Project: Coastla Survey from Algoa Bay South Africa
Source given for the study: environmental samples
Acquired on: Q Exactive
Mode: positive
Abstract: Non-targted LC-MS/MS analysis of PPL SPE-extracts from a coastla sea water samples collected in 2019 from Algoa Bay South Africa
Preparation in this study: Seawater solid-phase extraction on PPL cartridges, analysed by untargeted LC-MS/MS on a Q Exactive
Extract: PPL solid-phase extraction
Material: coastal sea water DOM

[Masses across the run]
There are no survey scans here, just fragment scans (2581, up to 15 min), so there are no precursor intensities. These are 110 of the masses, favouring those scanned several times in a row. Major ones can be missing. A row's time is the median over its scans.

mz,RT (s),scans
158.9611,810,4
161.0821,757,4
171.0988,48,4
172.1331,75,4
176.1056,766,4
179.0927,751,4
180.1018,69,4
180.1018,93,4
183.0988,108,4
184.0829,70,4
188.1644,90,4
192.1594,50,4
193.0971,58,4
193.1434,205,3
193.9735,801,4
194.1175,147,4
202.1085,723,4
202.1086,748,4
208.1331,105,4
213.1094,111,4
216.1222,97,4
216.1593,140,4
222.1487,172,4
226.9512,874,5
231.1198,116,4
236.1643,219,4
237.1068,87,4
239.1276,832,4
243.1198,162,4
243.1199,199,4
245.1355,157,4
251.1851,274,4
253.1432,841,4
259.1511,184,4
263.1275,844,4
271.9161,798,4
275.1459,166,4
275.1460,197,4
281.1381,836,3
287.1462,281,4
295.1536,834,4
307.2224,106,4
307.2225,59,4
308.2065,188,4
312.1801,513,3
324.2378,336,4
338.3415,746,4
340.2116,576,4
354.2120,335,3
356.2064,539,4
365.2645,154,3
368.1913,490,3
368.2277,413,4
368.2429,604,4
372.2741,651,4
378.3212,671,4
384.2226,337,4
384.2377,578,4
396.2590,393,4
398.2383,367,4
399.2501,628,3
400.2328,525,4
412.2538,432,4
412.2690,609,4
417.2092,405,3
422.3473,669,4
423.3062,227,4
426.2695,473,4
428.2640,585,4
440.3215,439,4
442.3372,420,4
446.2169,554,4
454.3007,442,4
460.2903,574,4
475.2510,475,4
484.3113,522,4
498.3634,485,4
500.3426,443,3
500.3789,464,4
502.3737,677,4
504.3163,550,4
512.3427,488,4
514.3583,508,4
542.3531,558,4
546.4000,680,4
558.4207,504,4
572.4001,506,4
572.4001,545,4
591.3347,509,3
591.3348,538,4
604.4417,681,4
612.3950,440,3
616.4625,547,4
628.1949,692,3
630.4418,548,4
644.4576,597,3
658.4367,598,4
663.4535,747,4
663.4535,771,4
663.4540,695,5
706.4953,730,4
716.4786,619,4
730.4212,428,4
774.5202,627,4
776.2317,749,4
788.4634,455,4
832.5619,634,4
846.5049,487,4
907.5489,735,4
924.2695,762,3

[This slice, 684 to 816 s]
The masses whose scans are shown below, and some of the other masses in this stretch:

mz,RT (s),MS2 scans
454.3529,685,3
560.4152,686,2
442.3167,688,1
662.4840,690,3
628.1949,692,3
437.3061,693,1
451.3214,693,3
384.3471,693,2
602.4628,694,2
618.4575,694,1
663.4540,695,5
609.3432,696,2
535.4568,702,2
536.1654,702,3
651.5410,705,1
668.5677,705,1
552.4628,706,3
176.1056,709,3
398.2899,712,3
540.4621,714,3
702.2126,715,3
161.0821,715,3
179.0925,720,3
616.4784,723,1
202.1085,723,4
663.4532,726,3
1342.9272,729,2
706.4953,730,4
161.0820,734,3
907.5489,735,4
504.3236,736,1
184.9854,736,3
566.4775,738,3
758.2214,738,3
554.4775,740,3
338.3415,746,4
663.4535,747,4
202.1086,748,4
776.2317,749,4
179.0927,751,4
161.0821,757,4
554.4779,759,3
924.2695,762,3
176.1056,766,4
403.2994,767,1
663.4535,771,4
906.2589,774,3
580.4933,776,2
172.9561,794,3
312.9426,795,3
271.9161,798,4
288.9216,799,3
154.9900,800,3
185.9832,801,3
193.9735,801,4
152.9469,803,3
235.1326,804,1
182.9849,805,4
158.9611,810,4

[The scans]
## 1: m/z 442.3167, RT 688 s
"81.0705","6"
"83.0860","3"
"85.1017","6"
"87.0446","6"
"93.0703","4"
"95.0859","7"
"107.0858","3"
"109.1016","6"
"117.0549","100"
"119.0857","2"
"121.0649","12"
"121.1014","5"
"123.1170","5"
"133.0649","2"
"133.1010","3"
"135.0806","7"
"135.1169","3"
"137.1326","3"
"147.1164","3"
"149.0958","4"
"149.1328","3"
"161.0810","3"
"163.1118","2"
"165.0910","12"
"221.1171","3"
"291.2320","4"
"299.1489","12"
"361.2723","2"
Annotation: Peaks explained: 299.1489 C15H23O6+, 121.0649 C8H9O+, 117.0549 C5H9O3+. Tentatively CCCCCCCCCc1ccc(OCCOCCOCCOCC(=O)OC)cc1 or a related isomer (C24H40O6, [M+NH4]+).
Ranked candidates for C24H40O6 [M+NH4]+:
- 17% CCCCCCCCCc1ccc(OCCOCCOCCOCC(=O)OC)cc1
- 83% other

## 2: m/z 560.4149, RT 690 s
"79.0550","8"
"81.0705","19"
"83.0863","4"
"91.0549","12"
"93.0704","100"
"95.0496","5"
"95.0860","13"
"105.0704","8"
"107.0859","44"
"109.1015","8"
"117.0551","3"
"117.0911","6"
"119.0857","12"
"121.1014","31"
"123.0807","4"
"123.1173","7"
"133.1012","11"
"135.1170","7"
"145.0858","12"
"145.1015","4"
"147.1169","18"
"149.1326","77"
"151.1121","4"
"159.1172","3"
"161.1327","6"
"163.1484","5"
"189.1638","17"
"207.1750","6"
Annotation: Best ion formula, uncertain: C30H58NO8+. The call may need more than this one scan.

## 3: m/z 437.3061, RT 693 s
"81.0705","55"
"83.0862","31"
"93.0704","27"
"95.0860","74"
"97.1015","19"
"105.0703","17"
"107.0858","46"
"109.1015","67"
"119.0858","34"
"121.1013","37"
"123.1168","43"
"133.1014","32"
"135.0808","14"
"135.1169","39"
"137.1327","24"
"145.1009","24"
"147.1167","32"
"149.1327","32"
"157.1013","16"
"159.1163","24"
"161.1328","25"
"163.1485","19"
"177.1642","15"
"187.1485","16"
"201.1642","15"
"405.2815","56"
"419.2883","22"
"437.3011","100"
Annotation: Losses from the precursor: CH4O to 405.2815. Low-mass fragments fit 135.1169 C10H15+, 123.1168 C9H15+, 109.1015 C8H13+, 107.0858 C8H11+, 95.0860 C7H11+. No formula scored well. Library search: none.

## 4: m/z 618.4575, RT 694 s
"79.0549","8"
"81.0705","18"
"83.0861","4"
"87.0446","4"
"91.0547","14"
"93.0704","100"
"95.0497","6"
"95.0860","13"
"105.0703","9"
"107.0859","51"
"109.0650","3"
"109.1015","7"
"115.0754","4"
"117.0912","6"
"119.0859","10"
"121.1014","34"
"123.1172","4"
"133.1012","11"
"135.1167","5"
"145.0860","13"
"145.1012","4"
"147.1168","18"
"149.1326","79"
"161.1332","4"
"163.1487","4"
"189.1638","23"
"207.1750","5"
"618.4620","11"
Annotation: Tentative formulas, best first: C33H64NO9+, score 0.75. Assuming C33H64NO9+: assigned product ions: 149.1326 C11H17+, 93.0704 C7H9+. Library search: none.

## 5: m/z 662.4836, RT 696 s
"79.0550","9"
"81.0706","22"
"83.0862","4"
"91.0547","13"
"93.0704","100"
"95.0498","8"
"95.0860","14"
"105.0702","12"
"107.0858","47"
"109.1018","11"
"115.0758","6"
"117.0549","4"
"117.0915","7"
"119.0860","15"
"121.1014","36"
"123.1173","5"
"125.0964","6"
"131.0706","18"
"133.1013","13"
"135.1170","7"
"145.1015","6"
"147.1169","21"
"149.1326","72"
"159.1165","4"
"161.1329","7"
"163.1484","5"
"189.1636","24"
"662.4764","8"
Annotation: Tentative formulas, best first: C35H68NO10+, score 0.78. Assuming C35H68NO10+: assigned ions: 149.1326 C11H17+, 107.0858 C8H11+, 93.0704 C7H9+. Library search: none.

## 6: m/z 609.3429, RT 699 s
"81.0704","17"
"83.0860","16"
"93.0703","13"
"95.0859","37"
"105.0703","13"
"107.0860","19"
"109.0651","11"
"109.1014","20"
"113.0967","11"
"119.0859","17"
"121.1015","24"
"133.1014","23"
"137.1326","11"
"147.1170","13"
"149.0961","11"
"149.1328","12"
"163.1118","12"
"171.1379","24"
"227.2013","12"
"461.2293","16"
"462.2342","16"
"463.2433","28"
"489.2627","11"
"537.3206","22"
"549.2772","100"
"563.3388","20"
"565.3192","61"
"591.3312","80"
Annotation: Losses from the precursor: CH2O2 to 563.3388. Ion C37H45N4O4+, likely [M+H]+ of C37H44N4O4; structure open. Class: Tetrapyrroles and derivatives.

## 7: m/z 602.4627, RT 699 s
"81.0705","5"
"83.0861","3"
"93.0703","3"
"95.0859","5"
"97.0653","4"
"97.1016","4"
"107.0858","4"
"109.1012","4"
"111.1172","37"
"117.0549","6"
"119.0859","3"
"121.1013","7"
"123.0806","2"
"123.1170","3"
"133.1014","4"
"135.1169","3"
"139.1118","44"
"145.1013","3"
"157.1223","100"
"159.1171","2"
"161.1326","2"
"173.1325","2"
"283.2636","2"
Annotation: Tentative formulas, best first: C33H64NO8+, score 0.75. Assuming C33H64NO8+: fragments: 157.1223 C9H17O2+, 139.1118 C9H15O+. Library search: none.

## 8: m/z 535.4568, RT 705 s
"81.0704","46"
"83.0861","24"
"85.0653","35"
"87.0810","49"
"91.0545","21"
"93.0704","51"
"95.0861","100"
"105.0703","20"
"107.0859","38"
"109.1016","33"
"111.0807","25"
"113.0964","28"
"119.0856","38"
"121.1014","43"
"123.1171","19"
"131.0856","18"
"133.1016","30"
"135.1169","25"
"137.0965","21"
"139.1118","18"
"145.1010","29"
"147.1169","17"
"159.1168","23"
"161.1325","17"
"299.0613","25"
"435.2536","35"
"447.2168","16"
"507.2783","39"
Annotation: Low-mass fragments fit 121.1014 C9H13+, 119.0856 C9H11+, 109.1016 C8H13+, 107.0859 C8H11+, 85.0653 C5H9O+. No formula scored well. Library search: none.

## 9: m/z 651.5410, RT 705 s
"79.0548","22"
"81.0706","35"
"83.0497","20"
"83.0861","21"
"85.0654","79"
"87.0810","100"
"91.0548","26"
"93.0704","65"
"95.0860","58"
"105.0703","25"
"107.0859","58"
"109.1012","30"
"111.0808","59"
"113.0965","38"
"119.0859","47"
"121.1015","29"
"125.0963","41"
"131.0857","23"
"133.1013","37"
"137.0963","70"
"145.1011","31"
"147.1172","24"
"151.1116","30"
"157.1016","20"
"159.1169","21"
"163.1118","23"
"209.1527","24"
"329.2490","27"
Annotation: Low-mass fragments fit 137.0963 C9H13O+, 119.0859 C9H11+, 111.0808 C7H11O+, 107.0859 C8H11+, 95.0860 C7H11+. No formula scored well. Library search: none.

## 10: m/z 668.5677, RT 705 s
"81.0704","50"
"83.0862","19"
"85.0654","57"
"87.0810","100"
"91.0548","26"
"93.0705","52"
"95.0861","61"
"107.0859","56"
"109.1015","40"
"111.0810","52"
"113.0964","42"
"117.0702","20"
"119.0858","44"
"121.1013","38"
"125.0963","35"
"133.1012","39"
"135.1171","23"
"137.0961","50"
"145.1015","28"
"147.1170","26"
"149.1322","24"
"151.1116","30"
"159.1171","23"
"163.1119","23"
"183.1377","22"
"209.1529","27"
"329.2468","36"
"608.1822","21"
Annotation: Low-mass fragments fit 137.0961 C9H13O+, 119.0858 C9H11+, 111.0810 C7H11O+, 107.0859 C8H11+, 81.0704 C6H9+. No formula scored well. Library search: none.

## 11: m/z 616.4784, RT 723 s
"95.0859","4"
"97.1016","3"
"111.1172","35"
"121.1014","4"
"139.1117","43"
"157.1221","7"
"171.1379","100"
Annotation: Tentative formulas, best first: C34H66NO8+, score 0.83. Assuming C34H66NO8+: peaks explained: 171.1379 C10H19O2+, 139.1117 C9H15O+, 111.1172 C8H15+. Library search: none.

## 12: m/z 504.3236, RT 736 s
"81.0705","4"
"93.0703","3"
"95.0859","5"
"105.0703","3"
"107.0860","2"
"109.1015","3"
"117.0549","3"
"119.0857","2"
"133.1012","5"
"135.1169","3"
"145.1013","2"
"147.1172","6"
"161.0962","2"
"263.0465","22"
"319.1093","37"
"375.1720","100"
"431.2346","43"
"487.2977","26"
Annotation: Losses from the precursor: NH3 to 487.2977. Fragment formulas: 431.2346 C25H36O4P+, 375.1720 C21H28O4P+, 319.1093 C17H20O4P+. [M+NH4]+ of C29H43O4P; best candidate, uncertain: CC(C)(C)c1cc2c(c(C(C)(C)C)c1)OP(=O)(O)Oc1c(cc(C(C)(C)C)cc1C(C)(C)C)C2.
Ranked candidates for C29H43O4P [M+NH4]+:
- 61% CC(C)(C)c1cc2c(c(C(C)(C)C)c1)OP(=O)(O)Oc1c(cc(C(C)(C)C)cc1C(C)(C)C)C2
- 39% other

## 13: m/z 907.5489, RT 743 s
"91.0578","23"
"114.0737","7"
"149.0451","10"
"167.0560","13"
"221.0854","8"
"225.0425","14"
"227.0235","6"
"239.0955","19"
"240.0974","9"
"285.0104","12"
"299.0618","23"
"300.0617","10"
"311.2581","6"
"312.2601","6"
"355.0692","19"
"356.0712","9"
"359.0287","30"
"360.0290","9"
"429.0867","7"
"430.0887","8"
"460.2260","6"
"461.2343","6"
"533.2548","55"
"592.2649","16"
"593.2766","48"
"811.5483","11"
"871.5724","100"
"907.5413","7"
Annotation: Losses from the precursor: HCl to 871.5724. Low-mass fragments fit 167.0560 C6H7N4O2+. No formula scored well. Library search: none.

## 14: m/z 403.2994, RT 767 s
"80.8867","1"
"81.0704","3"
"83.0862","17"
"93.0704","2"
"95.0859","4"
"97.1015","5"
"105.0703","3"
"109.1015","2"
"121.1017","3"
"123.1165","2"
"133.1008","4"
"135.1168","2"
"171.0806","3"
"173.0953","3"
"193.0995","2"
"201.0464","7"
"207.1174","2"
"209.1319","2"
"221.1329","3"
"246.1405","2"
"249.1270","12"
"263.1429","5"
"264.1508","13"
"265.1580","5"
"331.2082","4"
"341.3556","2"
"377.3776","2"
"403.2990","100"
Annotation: Low-mass fragments fit 121.1017 C9H13+, 105.0703 C8H9+, 97.1015 C7H13+, 95.0859 C7H11+, 81.0704 C6H9+. No formula scored well. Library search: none.

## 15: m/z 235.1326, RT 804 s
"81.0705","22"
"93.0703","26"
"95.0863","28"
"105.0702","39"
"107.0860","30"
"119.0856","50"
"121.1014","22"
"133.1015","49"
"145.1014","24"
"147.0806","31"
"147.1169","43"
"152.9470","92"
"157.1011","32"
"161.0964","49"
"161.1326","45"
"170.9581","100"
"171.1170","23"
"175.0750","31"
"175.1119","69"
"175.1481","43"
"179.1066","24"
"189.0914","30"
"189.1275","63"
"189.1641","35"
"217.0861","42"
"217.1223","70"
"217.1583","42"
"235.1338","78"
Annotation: Losses from the precursor: H2O to 217.1223, CH2O2 to 189.1275, C2H4O2 to 175.1119, C2H2O3 to 161.1326. Assigned ions: 217.1223 C14H17O2+, 175.1119 C12H15O+. Ion formula C14H19O3+; adduct and structure open.

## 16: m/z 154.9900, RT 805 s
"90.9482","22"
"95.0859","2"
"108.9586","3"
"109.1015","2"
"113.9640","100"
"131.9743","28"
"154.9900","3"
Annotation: Reads as iron adduct ion (FeC4H7N2O+).

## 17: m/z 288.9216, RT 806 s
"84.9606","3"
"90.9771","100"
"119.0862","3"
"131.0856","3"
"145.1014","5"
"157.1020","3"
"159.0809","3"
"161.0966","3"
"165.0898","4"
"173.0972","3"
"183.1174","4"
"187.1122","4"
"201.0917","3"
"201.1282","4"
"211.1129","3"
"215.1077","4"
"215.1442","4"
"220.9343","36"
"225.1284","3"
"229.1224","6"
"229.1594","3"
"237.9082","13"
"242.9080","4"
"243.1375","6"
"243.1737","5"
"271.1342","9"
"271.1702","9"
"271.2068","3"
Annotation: Likely inorganic or metal-containing ion. This scan alone may not settle the call.

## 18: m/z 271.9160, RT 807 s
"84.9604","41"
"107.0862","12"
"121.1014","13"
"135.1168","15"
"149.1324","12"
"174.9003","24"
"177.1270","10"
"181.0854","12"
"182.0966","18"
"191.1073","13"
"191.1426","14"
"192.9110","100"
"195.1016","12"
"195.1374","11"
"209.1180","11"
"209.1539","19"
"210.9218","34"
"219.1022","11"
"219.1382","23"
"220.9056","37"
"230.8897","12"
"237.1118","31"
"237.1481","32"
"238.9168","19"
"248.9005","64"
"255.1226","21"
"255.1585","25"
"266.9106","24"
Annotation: Likely inorganic or metal-containing ion. This scan alone may not settle the call.

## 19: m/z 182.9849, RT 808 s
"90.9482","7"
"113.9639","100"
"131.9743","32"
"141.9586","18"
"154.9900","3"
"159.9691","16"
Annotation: Likely inorganic or metal-containing ion.

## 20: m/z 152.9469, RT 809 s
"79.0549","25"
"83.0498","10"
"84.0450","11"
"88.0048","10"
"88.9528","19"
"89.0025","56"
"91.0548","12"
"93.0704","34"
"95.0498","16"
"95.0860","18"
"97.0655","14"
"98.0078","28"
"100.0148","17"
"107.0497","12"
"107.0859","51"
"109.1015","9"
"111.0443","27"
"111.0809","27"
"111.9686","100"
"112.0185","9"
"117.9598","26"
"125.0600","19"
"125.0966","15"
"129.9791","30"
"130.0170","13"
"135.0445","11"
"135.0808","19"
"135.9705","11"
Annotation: No formula scored well. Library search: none.

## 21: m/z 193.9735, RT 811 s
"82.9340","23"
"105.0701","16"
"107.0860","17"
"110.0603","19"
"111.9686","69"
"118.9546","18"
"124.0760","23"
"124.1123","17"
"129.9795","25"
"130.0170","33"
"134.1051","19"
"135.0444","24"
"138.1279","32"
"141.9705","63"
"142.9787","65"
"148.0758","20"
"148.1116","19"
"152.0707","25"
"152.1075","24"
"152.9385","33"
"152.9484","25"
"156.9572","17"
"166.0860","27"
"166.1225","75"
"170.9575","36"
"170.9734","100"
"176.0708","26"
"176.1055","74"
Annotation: Likely inorganic or metal-containing ion. This scan alone may not settle the call.

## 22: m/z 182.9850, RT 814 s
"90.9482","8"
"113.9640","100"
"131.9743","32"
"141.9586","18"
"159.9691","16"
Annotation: Likely inorganic or metal-containing ion.

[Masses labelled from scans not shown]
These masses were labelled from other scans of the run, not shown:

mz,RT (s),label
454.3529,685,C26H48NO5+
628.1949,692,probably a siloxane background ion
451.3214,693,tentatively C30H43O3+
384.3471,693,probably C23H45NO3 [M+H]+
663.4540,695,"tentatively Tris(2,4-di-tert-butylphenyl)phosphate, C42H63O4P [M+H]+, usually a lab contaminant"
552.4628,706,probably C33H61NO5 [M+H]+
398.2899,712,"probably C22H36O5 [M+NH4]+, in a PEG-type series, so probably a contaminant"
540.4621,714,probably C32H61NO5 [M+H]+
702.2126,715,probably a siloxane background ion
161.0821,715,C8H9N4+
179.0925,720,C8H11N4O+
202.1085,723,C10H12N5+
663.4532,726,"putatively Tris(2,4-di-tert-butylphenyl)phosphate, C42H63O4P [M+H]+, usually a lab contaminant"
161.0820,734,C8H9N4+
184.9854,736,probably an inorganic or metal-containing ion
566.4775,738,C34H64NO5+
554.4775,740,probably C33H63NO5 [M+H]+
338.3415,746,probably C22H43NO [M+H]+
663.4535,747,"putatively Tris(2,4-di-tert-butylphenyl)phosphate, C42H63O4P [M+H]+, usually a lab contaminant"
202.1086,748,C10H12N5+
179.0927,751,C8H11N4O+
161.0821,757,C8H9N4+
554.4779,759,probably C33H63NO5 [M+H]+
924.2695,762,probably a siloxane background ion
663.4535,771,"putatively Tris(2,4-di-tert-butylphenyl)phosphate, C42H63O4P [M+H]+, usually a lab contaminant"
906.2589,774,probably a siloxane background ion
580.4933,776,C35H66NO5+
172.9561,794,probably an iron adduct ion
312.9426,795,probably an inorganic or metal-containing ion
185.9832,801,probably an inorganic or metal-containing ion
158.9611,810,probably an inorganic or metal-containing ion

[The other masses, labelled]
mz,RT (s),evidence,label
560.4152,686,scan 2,tentatively C30H58NO8+
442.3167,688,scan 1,"tentatively CCCCCCCCCc1ccc(OCCOCCOCCOCC(=O)OC)cc1 or an isomer, C24H40O6 [M+NH4]+, usually a lab contaminant"
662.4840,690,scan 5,unassigned
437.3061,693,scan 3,unassigned
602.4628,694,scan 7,unassigned
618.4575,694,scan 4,unassigned
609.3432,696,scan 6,probably C37H44N4O4 [M+H]+
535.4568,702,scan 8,unassigned
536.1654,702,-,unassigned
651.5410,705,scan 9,unassigned
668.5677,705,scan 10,unassigned
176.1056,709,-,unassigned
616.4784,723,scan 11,unassigned
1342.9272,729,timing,"probably [2M+NH4]+ of the molecule that gives 663.4532 (putatively Tris(2,4-di-tert-butylphenyl)phosphate), usually a lab contaminant"
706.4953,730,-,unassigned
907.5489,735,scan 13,unassigned
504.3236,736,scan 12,"tentatively CC(C)(C)c1cc2c(c(C(C)(C)C)c1)OP(=O)(O)Oc1c(cc(C(C)(C)C)cc1C(C)(C)C)C2, C29H43O4P [M+NH4]+, usually a lab contaminant"
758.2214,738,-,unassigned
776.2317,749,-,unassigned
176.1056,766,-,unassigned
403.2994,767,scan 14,unassigned
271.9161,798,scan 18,probably an inorganic or metal-containing ion
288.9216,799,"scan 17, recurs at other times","probably an inorganic or metal-containing ion (perhaps background, or a peak's tail)"
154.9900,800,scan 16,probably an iron adduct ion
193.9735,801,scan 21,probably an inorganic or metal-containing ion
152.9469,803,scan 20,unassigned
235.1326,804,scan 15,C14H19O3+
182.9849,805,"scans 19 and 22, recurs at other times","probably an inorganic or metal-containing ion (perhaps background, or a peak's tail)"

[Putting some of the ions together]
- At 726 s, 2 masses probably come from one molecule, putatively Tris(2,4-di-tert-butylphenyl)phosphate (C42H63O4P), usually a lab contaminant: 663.4532 [M+H]+ and 1342.9272 [2M+NH4]+.